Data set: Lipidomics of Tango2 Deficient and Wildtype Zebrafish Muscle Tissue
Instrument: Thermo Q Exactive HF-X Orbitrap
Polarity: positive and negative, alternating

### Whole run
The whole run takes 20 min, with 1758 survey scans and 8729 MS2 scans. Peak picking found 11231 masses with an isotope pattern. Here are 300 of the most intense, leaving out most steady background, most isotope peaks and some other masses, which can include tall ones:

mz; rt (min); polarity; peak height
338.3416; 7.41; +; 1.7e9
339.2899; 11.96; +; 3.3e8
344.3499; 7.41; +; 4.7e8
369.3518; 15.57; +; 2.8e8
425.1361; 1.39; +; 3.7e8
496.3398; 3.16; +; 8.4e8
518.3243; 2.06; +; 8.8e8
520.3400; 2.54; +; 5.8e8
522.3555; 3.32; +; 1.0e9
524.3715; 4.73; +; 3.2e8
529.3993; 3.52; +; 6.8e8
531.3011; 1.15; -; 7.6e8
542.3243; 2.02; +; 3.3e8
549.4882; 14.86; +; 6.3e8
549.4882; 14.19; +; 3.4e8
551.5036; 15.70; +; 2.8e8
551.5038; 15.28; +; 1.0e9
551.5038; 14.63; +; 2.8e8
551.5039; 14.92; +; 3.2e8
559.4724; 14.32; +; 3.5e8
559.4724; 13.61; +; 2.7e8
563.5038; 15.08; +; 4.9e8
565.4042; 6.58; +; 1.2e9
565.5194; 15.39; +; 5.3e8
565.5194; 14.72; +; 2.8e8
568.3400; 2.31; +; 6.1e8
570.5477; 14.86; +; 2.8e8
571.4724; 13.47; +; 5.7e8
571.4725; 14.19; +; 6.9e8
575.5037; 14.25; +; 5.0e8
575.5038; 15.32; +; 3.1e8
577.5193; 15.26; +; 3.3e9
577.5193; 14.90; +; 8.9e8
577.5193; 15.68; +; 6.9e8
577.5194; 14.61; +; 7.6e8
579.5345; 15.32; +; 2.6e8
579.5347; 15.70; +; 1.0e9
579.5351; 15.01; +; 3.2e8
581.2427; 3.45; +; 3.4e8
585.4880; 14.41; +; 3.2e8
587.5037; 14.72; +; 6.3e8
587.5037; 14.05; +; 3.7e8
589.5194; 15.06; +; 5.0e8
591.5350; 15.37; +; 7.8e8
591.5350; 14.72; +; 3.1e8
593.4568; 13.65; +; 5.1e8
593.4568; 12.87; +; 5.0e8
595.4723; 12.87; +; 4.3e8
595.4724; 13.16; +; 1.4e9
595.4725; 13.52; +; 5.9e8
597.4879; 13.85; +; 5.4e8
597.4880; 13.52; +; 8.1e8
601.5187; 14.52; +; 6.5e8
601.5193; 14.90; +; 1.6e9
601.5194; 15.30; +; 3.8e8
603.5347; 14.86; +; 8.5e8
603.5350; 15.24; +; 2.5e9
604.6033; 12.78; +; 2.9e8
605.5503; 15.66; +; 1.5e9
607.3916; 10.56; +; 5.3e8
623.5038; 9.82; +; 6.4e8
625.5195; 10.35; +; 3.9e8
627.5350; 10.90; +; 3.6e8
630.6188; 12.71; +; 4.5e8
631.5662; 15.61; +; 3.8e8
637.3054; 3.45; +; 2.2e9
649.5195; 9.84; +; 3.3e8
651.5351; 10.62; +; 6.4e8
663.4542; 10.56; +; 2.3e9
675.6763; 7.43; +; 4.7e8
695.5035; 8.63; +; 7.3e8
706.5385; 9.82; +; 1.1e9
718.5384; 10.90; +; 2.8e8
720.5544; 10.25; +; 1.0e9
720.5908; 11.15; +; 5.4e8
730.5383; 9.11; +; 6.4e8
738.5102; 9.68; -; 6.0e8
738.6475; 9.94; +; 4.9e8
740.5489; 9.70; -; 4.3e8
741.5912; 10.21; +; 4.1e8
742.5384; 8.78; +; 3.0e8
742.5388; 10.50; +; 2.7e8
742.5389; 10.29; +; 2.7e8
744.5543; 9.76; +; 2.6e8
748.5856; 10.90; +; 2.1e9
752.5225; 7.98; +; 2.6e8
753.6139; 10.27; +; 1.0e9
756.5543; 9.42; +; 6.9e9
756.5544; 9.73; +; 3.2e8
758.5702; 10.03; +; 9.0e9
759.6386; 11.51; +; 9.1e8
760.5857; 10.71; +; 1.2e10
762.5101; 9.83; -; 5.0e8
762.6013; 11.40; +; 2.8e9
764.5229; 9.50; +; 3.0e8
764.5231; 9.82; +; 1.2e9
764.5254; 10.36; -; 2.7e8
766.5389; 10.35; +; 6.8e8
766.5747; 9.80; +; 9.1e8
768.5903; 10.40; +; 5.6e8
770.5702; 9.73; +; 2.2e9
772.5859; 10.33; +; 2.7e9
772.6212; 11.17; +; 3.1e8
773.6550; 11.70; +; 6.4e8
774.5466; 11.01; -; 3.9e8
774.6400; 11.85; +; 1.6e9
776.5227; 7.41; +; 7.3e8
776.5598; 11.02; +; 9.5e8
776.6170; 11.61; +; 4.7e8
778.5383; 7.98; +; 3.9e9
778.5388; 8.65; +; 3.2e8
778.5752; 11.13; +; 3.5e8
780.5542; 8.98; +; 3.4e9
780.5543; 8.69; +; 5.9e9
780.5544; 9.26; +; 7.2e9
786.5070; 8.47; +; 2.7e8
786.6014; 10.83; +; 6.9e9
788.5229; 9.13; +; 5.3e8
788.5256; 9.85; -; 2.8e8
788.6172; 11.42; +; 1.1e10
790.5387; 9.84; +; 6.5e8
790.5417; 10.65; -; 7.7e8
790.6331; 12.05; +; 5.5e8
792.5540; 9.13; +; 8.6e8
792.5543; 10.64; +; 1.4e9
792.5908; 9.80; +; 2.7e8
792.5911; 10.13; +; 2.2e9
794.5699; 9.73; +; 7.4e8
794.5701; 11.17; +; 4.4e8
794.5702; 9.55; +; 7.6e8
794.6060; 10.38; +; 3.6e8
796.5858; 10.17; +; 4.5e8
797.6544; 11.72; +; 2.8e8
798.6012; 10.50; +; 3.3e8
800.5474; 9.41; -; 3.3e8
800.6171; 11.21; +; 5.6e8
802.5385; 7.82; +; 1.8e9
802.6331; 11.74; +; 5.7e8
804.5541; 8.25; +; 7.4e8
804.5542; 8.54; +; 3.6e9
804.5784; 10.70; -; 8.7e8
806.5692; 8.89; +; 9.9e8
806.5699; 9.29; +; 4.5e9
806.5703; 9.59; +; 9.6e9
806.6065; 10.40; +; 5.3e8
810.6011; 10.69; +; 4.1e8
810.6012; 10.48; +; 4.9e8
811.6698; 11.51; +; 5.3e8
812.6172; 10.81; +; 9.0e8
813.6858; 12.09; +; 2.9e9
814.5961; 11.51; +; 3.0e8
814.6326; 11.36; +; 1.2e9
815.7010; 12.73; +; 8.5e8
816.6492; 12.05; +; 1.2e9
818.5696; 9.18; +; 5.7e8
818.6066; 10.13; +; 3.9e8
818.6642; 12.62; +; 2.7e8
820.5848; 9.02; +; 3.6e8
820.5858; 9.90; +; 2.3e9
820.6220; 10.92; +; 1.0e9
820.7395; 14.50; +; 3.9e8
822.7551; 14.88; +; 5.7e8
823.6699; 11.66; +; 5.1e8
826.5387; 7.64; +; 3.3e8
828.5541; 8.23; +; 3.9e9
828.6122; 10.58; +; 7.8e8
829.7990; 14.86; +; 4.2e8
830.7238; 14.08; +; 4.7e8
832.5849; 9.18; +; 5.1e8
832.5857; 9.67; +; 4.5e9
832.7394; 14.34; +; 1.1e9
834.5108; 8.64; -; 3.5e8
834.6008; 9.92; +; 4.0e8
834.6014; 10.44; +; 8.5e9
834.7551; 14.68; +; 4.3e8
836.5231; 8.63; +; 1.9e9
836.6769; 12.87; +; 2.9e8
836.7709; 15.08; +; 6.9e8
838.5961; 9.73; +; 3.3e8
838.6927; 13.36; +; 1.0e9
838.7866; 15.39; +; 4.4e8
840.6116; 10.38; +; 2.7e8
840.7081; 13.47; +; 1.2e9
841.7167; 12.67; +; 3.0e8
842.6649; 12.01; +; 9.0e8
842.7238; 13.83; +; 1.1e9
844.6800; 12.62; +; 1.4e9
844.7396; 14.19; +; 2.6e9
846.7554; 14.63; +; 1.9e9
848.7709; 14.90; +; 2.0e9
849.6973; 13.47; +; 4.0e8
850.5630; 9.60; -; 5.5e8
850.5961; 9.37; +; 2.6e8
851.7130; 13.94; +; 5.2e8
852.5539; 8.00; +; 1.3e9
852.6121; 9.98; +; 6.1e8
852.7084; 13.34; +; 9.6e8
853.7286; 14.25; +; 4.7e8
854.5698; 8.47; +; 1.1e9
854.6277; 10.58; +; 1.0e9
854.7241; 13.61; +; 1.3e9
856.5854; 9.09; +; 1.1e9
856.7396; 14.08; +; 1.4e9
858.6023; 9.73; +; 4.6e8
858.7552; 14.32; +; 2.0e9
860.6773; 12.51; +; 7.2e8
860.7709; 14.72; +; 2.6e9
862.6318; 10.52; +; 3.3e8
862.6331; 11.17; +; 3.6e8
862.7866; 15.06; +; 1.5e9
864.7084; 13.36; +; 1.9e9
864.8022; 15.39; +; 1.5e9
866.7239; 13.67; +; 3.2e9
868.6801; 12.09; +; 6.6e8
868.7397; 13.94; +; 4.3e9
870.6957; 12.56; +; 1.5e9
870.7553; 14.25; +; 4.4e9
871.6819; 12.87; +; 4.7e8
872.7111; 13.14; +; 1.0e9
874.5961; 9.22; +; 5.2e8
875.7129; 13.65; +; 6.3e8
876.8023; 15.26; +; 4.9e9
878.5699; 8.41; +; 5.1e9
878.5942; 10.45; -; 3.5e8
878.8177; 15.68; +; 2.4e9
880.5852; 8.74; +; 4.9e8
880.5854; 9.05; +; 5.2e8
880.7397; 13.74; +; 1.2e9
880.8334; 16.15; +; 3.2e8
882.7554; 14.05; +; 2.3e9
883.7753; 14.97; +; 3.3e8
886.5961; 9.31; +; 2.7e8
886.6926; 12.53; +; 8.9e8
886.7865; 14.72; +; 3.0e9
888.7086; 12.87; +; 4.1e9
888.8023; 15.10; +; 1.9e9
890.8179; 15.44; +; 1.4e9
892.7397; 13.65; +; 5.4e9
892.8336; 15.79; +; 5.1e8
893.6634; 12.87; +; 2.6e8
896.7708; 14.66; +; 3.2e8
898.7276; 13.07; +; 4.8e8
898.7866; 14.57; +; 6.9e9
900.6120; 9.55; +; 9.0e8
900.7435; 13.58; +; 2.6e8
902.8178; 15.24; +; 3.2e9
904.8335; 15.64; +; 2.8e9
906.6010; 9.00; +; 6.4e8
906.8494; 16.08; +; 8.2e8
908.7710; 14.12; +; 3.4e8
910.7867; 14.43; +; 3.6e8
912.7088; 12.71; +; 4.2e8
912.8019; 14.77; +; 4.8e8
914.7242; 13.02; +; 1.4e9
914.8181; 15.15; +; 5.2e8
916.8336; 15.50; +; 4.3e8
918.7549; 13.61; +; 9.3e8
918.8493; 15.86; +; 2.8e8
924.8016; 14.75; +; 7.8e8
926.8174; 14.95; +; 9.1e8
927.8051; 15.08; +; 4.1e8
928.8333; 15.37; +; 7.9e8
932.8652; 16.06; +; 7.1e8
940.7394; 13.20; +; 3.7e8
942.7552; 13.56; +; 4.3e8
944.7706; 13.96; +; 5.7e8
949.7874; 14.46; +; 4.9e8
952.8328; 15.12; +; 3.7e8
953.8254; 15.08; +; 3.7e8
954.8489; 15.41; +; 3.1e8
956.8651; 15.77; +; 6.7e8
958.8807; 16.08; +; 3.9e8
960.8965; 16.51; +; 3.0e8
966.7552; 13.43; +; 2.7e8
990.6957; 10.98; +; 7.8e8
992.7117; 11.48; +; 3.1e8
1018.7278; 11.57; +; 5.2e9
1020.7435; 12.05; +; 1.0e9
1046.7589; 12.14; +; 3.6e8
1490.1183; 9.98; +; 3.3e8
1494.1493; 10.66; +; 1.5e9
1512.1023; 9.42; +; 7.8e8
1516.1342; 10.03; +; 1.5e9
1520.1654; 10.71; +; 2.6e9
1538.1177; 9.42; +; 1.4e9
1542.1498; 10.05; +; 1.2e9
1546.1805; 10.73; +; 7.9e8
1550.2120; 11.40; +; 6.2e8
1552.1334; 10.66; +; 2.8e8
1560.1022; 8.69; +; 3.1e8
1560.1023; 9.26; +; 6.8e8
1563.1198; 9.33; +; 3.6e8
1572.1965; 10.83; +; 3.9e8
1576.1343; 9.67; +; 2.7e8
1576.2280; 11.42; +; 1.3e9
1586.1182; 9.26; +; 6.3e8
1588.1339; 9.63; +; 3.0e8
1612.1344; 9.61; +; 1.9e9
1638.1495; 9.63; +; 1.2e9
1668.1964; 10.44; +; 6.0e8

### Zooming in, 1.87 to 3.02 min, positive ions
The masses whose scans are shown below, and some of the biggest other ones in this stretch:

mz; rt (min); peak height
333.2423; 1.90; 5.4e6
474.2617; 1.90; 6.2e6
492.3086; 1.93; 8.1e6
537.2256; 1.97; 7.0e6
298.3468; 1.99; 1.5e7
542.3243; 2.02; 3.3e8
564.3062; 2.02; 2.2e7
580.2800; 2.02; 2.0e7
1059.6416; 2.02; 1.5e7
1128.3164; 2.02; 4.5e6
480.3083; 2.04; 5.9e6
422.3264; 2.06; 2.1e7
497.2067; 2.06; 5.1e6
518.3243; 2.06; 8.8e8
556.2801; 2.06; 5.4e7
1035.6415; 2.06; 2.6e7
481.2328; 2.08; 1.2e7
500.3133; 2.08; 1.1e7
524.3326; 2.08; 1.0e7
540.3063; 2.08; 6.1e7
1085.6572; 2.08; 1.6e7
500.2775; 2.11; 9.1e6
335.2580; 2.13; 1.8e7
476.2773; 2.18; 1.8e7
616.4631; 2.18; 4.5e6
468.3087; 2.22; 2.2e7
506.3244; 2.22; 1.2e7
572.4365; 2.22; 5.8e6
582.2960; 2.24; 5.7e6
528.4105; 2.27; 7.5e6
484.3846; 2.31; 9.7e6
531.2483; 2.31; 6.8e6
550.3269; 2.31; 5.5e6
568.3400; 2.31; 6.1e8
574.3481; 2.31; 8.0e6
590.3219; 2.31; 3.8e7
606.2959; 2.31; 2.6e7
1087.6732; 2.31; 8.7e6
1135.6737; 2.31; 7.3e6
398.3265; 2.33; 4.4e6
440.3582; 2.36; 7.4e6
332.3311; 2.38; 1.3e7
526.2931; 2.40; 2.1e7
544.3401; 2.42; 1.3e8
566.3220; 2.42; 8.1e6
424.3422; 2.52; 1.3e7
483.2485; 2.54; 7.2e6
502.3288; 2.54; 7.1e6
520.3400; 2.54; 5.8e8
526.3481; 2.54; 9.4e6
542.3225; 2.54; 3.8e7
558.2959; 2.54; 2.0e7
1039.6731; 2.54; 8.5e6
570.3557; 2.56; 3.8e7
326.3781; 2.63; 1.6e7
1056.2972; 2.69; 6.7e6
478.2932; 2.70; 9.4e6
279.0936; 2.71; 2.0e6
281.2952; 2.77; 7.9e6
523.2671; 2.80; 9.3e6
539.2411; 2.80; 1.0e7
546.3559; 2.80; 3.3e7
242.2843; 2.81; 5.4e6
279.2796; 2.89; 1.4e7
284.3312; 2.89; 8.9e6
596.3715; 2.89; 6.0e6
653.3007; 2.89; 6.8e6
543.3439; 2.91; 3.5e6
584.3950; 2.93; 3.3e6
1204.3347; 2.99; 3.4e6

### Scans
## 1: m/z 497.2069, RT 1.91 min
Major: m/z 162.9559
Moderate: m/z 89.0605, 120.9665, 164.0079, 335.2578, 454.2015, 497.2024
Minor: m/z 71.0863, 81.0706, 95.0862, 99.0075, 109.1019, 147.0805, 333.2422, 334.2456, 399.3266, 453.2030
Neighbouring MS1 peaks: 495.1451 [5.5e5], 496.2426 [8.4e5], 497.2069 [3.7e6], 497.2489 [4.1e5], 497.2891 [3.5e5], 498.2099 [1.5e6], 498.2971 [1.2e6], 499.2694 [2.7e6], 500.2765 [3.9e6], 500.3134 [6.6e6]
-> Best ion formula, uncertain: C23H39KO7P+. This ion alone may not settle the call. (p = 0.88).
Annotated peaks: 162.9559: C2H5KO4P+ | 147.0805: C10H11O+ | 109.1019: C8H13+ | 99.0075: C4H3O3+ | 95.0862: C7H11+ | 89.0605: C4H9O2+ | 81.0706: C6H9+ | 71.0863: C5H11+

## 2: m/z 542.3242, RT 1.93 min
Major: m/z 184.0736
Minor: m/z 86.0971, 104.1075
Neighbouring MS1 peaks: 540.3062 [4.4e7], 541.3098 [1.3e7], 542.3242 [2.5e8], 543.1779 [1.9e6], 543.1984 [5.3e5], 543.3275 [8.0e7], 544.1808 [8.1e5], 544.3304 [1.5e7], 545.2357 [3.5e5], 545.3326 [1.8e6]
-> Fragments are those of a lysophosphatidylcholine. Mass fits LPC 20:5, C28H48NO7P, as [M+H]+. The chain is known only by its carbons and double bonds.
Annotated peaks: 184.0736: C5H15NO4P+ | 104.1075: C5H14NO+ | 86.0971: C5H12N+

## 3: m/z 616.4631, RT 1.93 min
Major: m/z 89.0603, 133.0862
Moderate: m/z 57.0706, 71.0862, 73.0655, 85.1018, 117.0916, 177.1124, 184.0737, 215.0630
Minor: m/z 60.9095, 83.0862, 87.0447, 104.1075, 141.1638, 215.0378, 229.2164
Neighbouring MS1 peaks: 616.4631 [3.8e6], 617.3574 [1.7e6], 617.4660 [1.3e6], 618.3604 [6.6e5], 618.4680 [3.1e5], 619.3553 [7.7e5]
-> Composition C30H66NO11+; not identified further. (p = 0.99). Likely class: Organooxygen compounds.
Annotated peaks: 229.2164: C14H29O2+ | 177.1124: C8H17O4+ | 141.1638: C10H21+ | 133.0862: C6H13O3+ | 117.0916: C6H13O2+ | 89.0603: C4H9O2+ | 87.0447: C4H7O2+ | 85.1018: C6H13+ | 83.0862: C6H11+ | 73.0655: C4H9O+ | 71.0862: C5H11+ | 57.0706: C4H9+

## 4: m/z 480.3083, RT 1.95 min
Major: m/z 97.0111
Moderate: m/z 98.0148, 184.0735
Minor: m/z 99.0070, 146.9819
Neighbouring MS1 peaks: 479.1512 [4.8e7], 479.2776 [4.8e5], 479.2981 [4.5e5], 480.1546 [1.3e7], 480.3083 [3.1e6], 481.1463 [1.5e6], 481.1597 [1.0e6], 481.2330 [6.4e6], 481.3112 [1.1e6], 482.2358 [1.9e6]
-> Best ion formula, uncertain: C23H47NO7P+. Some main peaks are unassigned, so the spectrum may be mixed. The spectrum may be mixed.

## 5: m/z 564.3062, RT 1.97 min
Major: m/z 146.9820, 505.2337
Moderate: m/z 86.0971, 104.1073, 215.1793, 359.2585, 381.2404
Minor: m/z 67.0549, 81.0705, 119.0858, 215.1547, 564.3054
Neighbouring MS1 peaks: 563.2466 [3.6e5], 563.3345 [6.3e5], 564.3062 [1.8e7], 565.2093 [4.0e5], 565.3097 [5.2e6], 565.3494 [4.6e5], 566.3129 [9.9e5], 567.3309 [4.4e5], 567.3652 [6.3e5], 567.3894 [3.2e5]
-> Appears at about the same time as scan 2, and the two masses fit one molecule, C28H48NO7P, as [M+H]+ there and [M+Na]+ here. Likely the lipid LPC 20:5 (C28H48NO7P, [M+Na]+). (p = 0.80).
Annotated peaks: 564.3054: C28H48NNaO7P+ precursor | 505.2337: C25H39NaO7P+ (loss of C3H9N) | 146.9820: C2H5NaO4P+ | 119.0858: C9H11+ | 104.1073: C5H14NO+ | 86.0971: C5H12N+ | 81.0705: C6H9+ | 67.0549: C5H7+

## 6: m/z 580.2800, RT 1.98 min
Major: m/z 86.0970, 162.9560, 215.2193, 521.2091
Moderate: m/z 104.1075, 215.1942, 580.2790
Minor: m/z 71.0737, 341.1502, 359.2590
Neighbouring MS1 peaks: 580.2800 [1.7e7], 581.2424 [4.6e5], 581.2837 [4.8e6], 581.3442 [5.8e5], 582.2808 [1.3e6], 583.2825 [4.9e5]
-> Appears at about the same time as scan 2, and together they fit one molecule, C28H48NO7P, as [M+H]+ there and [M+K]+ here. Tentatively the lipid LPC 20:5 (C28H48NO7P, [M+K]+). (p = 0.54).
Annotated peaks: 580.2790: C28H48KNO7P+ precursor | 521.2091: C25H39KO7P+ (loss of C3H9N) | 359.2590: C23H35O3+ | 162.9560: C2H5KO4P+ | 104.1075: C5H14NO+ | 86.0970: C5H12N+

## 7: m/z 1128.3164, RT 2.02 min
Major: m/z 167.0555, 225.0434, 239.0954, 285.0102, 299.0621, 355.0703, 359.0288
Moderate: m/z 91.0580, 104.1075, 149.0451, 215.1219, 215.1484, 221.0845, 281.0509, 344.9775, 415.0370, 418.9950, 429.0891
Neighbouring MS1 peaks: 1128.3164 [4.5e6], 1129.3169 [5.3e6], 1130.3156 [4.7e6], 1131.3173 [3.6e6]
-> By mass alone: 149.0451 C5H9O5+, 104.1075 C5H14NO+. Commonly read as 104.1075 (choline), though other structures fit. No confident formula. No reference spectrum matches.

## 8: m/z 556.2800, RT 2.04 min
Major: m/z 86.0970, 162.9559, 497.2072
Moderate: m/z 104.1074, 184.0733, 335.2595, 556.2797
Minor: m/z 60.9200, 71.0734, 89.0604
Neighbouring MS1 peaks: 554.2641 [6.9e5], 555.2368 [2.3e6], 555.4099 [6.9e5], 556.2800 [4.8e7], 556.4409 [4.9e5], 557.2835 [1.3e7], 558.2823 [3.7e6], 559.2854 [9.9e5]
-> Tentatively the lipid LPC 18:3 (C26H48NO7P, [M+K]+). This ion alone may not settle the call. (p = 0.66).
Annotated peaks: 556.2797: C26H48KNO7P+ precursor | 497.2072: C23H39KO7P+ (loss of C3H9N) | 335.2595: C21H35O3+ | 162.9559: C2H5KO4P+ | 104.1074: C5H14NO+ | 86.0970: C5H12N+

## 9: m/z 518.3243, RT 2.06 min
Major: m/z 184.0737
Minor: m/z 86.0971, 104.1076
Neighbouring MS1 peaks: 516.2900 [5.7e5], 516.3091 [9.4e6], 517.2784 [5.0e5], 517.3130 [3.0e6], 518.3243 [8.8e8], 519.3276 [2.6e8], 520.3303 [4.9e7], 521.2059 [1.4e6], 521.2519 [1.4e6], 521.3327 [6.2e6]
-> Elutes with scan 8, and the two masses fit one molecule, C26H48NO7P, as [M+K]+ there and [M+H]+ here. [M+H]+ of LPC 18:3, C26H48NO7P (rule-based lipid annotation). Double-bond position and branching are not determined.
Annotated peaks: 184.0737: C5H15NO4P+ | 104.1076: C5H14NO+ | 86.0971: C5H12N+

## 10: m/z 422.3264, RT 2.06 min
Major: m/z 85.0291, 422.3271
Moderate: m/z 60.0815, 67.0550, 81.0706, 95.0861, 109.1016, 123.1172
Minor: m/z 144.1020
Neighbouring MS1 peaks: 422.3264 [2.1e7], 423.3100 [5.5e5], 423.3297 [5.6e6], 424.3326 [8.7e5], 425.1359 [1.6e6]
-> Level 3: CAR 18:3 | C25H43NO4 | [M+H]+.
Annotated peaks: 422.3271: C25H44NO4+ precursor | 144.1020: C7H14NO2+ | 123.1172: C9H15+ | 109.1016: C8H13+ | 95.0861: C7H11+ | 85.0291: C4H5O2+ | 81.0706: C6H9+ | 67.0550: C5H7+ | 60.0815: C3H10N+

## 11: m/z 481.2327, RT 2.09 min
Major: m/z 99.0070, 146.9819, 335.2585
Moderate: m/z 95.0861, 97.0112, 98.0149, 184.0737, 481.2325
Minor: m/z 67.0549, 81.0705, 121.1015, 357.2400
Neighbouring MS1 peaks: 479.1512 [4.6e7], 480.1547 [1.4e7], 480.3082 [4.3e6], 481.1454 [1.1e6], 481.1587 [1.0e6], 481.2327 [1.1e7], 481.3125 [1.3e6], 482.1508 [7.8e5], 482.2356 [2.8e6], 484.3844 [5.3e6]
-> Composition C23H39NaO7P+; not identified further. This ion alone may not settle the call. (p = 0.97).
Annotated peaks: 481.2325: C23H39NaO7P+ precursor | 335.2585: C21H35O3+ | 146.9819: C2H5NaO4P+ | 121.1015: C9H13+ | 95.0861: C7H11+ | 81.0705: C6H9+ | 67.0549: C5H7+

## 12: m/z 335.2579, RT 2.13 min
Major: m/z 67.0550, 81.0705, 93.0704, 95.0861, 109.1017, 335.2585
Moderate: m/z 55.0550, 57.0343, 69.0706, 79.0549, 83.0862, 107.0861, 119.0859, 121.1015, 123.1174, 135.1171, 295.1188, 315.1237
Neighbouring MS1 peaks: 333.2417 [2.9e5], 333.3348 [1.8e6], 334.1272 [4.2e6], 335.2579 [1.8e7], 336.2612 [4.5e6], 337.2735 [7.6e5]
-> Composition C21H35O3+; not identified further. Possibly formed in the source. (p = 1.00).
Annotated peaks: 335.2585: C21H35O3+ precursor | 135.1171: C10H15+ | 123.1174: C9H15+ | 121.1015: C9H13+ | 119.0859: C9H11+ | 109.1017: C8H13+ | 107.0861: C8H11+ | 95.0861: C7H11+ | 93.0704: C7H9+ | 83.0862: C6H11+ | 81.0705: C6H9+ | 79.0549: C6H7+ | 69.0706: C5H9+ | 67.0550: C5H7+ | 57.0343: C3H5O+ | 55.0550: C4H7+

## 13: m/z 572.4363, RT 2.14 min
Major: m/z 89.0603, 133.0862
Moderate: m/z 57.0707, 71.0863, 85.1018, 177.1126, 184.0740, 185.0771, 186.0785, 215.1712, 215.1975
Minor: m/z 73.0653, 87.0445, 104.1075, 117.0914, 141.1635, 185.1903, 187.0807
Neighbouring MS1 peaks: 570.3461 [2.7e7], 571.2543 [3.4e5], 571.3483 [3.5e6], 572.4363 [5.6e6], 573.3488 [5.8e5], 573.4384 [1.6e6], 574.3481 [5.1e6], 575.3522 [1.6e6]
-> Composition C28H62NO10+; not identified further. (p = 1.00). Likely class: Organooxygen compounds.
Annotated peaks: 185.1903: C12H25O+ | 177.1126: C8H17O4+ | 141.1635: C10H21+ | 133.0862: C6H13O3+ | 117.0914: C6H13O2+ | 89.0603: C4H9O2+ | 87.0445: C4H7O2+ | 85.1018: C6H13+ | 73.0653: C4H9O+ | 71.0863: C5H11+ | 57.0707: C4H9+

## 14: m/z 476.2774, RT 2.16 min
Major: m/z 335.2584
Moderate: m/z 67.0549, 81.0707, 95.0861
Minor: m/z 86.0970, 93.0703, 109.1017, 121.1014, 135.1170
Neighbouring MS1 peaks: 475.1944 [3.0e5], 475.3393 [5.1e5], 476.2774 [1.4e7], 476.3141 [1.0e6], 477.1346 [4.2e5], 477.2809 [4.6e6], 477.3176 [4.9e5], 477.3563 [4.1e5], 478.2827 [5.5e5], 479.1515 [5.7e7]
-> Fragments are those of a lysophosphatidylethanolamine. Mass fits LPE 18:3, C23H42NO7P, as [M+H]+.
Annotated peaks: 335.2584: C21H35O3+ | 135.1170: C10H15+ | 121.1014: C9H13+ | 109.1017: C8H13+ | 95.0861: C7H11+ | 93.0703: C7H9+ | 81.0707: C6H9+ | 67.0549: C5H7+

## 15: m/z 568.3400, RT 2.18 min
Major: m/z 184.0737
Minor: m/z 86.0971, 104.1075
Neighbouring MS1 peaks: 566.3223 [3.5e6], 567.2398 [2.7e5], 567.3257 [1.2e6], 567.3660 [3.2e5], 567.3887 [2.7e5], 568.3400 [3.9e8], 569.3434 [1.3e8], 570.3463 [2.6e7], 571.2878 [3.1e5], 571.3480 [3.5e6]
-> Lipid: LPC 22:6 (C30H50NO7P, [M+H]+). Double-bond position and branching are not determined.
Annotated peaks: 184.0737: C5H15NO4P+ | 104.1075: C5H14NO+ | 86.0971: C5H12N+

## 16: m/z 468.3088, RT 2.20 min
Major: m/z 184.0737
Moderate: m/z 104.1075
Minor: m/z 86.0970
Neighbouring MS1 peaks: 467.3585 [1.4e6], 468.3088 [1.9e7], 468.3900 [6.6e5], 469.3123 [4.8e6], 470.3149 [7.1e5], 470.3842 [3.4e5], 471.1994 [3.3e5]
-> Lipid: LPC 14:0 (C22H46NO7P, [M+H]+).
Annotated peaks: 184.0737: C5H15NO4P+ | 104.1075: C5H14NO+ | 86.0970: C5H12N+

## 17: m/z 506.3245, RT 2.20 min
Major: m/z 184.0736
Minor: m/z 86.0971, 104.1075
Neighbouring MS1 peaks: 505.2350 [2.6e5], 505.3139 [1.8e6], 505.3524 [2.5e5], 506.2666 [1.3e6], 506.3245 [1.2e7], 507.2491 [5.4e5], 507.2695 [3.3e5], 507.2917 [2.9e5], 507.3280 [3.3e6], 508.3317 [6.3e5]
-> Lipid: LPC 17:2 (C25H48NO7P, [M+H]+).
Annotated peaks: 184.0736: C5H15NO4P+ | 104.1075: C5H14NO+ | 86.0971: C5H12N+

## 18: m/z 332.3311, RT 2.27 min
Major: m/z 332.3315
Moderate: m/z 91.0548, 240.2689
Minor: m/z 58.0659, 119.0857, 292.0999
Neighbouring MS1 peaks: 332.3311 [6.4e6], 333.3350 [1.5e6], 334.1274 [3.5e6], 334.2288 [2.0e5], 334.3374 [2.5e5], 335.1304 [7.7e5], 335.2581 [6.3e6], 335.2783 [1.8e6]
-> Composition C23H42N+; not identified further. (p = 1.00). Likely class: Benzene and substituted derivatives.
Annotated peaks: 332.3315: C23H42N+ precursor | 240.2689: C16H34N+ (loss of C7H8) | 119.0857: C9H11+ | 91.0548: C7H7+ | 58.0659: C3H8N+

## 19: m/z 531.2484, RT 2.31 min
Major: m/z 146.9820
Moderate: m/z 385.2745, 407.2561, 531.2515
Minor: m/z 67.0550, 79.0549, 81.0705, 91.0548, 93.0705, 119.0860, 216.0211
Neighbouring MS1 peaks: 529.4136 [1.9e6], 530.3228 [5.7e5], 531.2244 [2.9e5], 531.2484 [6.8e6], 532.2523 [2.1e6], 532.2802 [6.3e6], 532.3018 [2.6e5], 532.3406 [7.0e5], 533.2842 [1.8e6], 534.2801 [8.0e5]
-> Composition C27H41NaO7P+; not identified further. This ion alone may not settle the call. (p = 0.91).
Annotated peaks: 531.2515: C27H41NaO7P+ precursor | 407.2561: C25H36NaO3+ | 385.2745: C25H37O3+ | 146.9820: C2H5NaO4P+ | 119.0860: C9H11+ | 93.0705: C7H9+ | 91.0548: C7H7+ | 81.0705: C6H9+ | 79.0549: C6H7+ | 67.0550: C5H7+

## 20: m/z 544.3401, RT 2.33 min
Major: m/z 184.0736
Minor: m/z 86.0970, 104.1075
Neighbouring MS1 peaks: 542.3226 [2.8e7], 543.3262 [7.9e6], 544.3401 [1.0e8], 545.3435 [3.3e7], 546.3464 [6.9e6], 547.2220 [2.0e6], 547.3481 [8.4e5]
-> Level 3: LPC 20:4 | C28H50NO7P | [M+H]+.
Annotated peaks: 184.0736: C5H15NO4P+ | 104.1075: C5H14NO+ | 86.0970: C5H12N+

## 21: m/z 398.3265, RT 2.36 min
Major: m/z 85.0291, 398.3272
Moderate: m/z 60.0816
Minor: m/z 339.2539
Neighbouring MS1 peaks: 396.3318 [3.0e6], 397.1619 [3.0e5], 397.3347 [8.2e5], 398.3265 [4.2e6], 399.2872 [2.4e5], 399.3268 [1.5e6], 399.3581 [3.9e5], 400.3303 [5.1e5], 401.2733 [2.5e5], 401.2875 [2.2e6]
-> Composition C23H44NO4+; not identified further. (p = 1.00). Likely class: Fatty Acyls.
Annotated peaks: 398.3272: C23H44NO4+ precursor | 339.2539: C20H35O4+ (loss of C3H9N) | 85.0291: C4H5O2+ | 60.0816: C3H10N+

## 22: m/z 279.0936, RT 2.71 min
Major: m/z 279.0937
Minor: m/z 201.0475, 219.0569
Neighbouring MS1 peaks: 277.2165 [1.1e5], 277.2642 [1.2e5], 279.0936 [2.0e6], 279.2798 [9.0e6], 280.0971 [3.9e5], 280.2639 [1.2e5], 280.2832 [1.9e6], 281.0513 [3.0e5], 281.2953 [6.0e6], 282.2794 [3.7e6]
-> Composition C18H16OP+; not identified further. The spectrum may be mixed.

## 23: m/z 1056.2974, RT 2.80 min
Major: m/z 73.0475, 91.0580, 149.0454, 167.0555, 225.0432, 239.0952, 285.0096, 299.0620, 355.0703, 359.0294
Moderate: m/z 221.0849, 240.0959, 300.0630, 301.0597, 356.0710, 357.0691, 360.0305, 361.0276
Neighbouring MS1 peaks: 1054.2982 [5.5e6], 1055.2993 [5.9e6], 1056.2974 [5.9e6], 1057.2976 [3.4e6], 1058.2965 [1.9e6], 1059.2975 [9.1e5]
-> By mass alone: 149.0454 C5H9O5+. No confident formula. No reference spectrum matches.

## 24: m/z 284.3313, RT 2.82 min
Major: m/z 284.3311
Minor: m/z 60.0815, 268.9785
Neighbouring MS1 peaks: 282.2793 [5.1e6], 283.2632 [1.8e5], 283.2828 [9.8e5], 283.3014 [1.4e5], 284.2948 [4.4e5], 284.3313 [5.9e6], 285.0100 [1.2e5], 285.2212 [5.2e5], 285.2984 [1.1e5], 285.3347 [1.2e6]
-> [M]+ of C19H42N; probably cetrimonium, CCCCCCCCCCCCCCCC[N+](C)(C)C or a near isomer. (p = 0.86). Likely class: Organonitrogen compounds.
Annotated peaks: 284.3311: C19H42N+ precursor | 60.0815: C3H10N+

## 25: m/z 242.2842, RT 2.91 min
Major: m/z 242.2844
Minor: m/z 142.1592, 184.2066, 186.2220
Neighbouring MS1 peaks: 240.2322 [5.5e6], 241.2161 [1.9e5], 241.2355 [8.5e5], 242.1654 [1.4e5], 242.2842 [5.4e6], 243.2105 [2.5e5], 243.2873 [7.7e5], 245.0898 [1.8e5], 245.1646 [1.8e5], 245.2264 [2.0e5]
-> [M]+ of C16H36N; best candidate, uncertain: Tetrabutylammonium, CCCC[N+](CCCC)(CCCC)CCCC. (p = 0.54). Likely class: Organonitrogen compounds.
Annotated peaks: 242.2844: C16H36N+ precursor | 186.2220: C12H28N+ (loss of C4H8) | 184.2066: C12H26N+ (loss of C4H10) | 142.1592: C9H20N+
Structure candidates for C16H36N [M]+, most likely first: Tetrabutylammonium, CCCC[N+](CCCC)(CCCC)CCCC: 0.54 | none of these: 0.46

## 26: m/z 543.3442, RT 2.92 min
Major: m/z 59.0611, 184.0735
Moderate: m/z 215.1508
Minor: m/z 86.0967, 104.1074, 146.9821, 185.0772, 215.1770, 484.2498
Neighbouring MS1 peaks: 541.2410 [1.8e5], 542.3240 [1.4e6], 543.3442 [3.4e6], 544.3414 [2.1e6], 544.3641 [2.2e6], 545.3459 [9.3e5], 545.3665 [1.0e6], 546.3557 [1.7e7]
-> By mass alone: 104.1074 C5H14NO+, 59.0611 C2H7N2+. No confident formula. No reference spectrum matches.

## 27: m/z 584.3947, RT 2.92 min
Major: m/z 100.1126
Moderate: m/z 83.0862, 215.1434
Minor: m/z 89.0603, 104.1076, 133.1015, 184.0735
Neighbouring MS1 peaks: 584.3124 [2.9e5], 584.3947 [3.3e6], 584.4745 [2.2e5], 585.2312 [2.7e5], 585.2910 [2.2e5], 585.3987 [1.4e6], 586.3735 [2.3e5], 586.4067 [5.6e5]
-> Candidate ion formulas, none certain: C35H54NO6+ 0.84. Assuming C35H54NO6+: fragment formulas: 215.1434 C15H19O+, 133.1015 C10H13+, 104.1076 C5H14NO+, 100.1126 C6H14N+, 83.0862 C6H11+. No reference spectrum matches.

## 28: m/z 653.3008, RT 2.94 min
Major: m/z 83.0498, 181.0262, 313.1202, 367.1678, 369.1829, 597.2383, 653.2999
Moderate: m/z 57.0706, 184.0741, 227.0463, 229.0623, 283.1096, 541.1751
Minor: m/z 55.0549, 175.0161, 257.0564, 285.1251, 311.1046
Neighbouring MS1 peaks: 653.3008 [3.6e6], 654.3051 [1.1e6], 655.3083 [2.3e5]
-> Best ion formula, uncertain: C33H51O9P2+. (p = 0.58).
Annotated peaks: 653.2999: C33H51O9P2+ precursor | 597.2383: C29H43O9P2+ (loss of C4H8) | 369.1829: C19H30O5P+ | 367.1678: C19H28O5P+ | 313.1202: C15H22O5P+ | 311.1046: C15H20O5P+ | 283.1096: C14H20O4P+ | 181.0262: C5H10O5P+ | 175.0161: C6H8O4P+ | 83.0498: C5H7O+ | 57.0706: C4H9+ | 55.0549: C4H7+

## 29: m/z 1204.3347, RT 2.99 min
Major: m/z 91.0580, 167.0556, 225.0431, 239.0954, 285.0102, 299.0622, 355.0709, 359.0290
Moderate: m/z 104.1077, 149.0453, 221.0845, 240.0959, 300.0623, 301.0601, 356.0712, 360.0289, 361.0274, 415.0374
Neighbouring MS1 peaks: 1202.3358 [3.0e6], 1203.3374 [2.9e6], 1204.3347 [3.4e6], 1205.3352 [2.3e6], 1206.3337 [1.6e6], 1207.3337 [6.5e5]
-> By mass alone: 149.0453 C5H9O5+, 104.1077 C5H14NO+. Commonly read as 104.1077 (choline), though other structures fit. No confident formula. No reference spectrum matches.

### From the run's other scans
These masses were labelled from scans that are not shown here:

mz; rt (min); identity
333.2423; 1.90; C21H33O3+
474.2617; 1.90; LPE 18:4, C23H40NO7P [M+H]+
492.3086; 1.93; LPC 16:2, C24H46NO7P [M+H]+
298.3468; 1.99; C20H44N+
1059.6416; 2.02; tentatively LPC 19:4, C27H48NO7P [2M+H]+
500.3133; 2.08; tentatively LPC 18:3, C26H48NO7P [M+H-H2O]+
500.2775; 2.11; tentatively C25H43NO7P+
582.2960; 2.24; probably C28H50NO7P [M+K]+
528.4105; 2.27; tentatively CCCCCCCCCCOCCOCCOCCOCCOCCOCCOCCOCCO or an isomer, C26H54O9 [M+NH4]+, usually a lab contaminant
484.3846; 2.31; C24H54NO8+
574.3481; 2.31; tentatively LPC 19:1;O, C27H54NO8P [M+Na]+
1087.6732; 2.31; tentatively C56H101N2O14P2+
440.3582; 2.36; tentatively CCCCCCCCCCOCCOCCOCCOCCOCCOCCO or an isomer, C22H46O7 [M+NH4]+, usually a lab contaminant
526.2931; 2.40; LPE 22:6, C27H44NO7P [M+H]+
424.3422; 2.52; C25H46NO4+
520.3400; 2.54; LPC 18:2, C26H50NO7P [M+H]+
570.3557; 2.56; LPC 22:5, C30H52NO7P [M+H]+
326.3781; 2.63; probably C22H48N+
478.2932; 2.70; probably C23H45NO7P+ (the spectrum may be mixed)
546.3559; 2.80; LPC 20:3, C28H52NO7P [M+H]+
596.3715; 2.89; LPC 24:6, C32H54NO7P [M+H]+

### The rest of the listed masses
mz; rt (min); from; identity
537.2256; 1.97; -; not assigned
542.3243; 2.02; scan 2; LPC 20:5, C28H48NO7P [M+H]+
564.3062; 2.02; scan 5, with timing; probably [M+Na]+ of the molecule that gives 542.3243 (LPC 20:5)
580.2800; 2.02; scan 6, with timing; probably [M+K]+ of the molecule that gives 542.3243 (LPC 20:5)
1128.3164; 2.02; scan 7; not assigned
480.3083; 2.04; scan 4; tentatively C23H47NO7P+ (the spectrum may be mixed)
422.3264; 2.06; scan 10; CAR 18:3, C25H43NO4 [M+H]+
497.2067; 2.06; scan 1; tentatively C23H39KO7P+
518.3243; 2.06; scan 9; LPC 18:3, C26H48NO7P [M+H]+
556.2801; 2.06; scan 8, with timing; probably [M+K]+ of the molecule that gives 518.3243 (LPC 18:3)
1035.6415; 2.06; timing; probably [2M+H]+ of the molecule that gives 518.3243 (LPC 18:3)
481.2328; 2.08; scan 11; probably C23H39NaO7P+
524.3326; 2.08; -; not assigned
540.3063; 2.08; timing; probably [M+Na]+ of the molecule that gives 518.3243 (LPC 18:3)
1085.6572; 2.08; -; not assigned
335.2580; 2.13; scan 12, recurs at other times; C21H35O3+ (perhaps background, or a peak's tail)
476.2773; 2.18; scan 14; LPE 18:3, C23H42NO7P [M+H]+
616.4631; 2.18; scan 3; C30H66NO11+
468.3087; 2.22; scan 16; LPC 14:0, C22H46NO7P [M+H]+
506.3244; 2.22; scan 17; LPC 17:2, C25H48NO7P [M+H]+
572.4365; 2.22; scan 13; C28H62NO10+
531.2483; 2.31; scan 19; probably C27H41NaO7P+
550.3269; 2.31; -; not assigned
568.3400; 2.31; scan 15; LPC 22:6, C30H50NO7P [M+H]+
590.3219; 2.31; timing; probably [M+Na]+ of the molecule that gives 568.3400 (LPC 22:6)
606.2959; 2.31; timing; probably [M+K]+ of the molecule that gives 568.3400 (LPC 22:6)
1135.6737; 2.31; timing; probably [2M+H]+ of the molecule that gives 568.3400 (LPC 22:6)
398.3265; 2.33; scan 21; C23H44NO4+
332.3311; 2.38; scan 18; C23H42N+
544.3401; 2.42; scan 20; LPC 20:4, C28H50NO7P [M+H]+
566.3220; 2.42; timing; probably [M+Na]+ of the molecule that gives 544.3401 (LPC 20:4)
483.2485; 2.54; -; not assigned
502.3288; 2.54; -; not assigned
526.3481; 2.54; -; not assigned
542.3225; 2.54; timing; probably [M+Na]+ of the molecule that gives 520.3400 (LPC 18:2)
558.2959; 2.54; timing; probably [M+K]+ of the molecule that gives 520.3400 (LPC 18:2)
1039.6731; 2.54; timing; probably [2M+H]+ of the molecule that gives 520.3400 (LPC 18:2)
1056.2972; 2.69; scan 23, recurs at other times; not assigned (perhaps background, or a peak's tail)
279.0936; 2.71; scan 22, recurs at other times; probably C18H16OP+ (the spectrum may be mixed) (perhaps background, or a peak's tail)
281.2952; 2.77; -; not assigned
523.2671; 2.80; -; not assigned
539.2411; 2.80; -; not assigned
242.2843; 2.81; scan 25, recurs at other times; tentatively Tetrabutylammonium, C16H36N [M]+, usually a lab contaminant (perhaps background, or a peak's tail)
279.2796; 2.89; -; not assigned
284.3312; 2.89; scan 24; likely cetrimonium or an isomer, C19H42N [M]+, usually a lab contaminant
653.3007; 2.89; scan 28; tentatively C33H51O9P2+
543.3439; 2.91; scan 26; not assigned
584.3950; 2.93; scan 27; not assigned
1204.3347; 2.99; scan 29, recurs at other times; not assigned (perhaps background, or a peak's tail)

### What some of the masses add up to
- At 2.02 min, 3 masses probably come from one molecule, LPC 20:5 (C28H48NO7P): 542.3243 [M+H]+, 564.3062 [M+Na]+ and 580.2800 [M+K]+.
- At 2.06 min, 4 masses probably come from one molecule, LPC 18:3 (C26H48NO7P): 518.3243 [M+H]+, 540.3063 [M+Na]+, 556.2801 [M+K]+ and 1035.6415 [2M+H]+.
- At 2.31 min, 4 masses probably come from one molecule, LPC 22:6 (C30H50NO7P): 568.3400 [M+H]+, 590.3219 [M+Na]+, 606.2959 [M+K]+ and 1135.6737 [2M+H]+.
- At 2.42 min, 2 masses probably come from one molecule, LPC 20:4 (C28H50NO7P): 544.3401 [M+H]+ and 566.3220 [M+Na]+.
- At 2.54 min, 4 masses probably come from one molecule, LPC 18:2 (C26H50NO7P): 520.3400 [M+H]+, 542.3225 [M+Na]+, 558.2959 [M+K]+ and 1039.6731 [2M+H]+.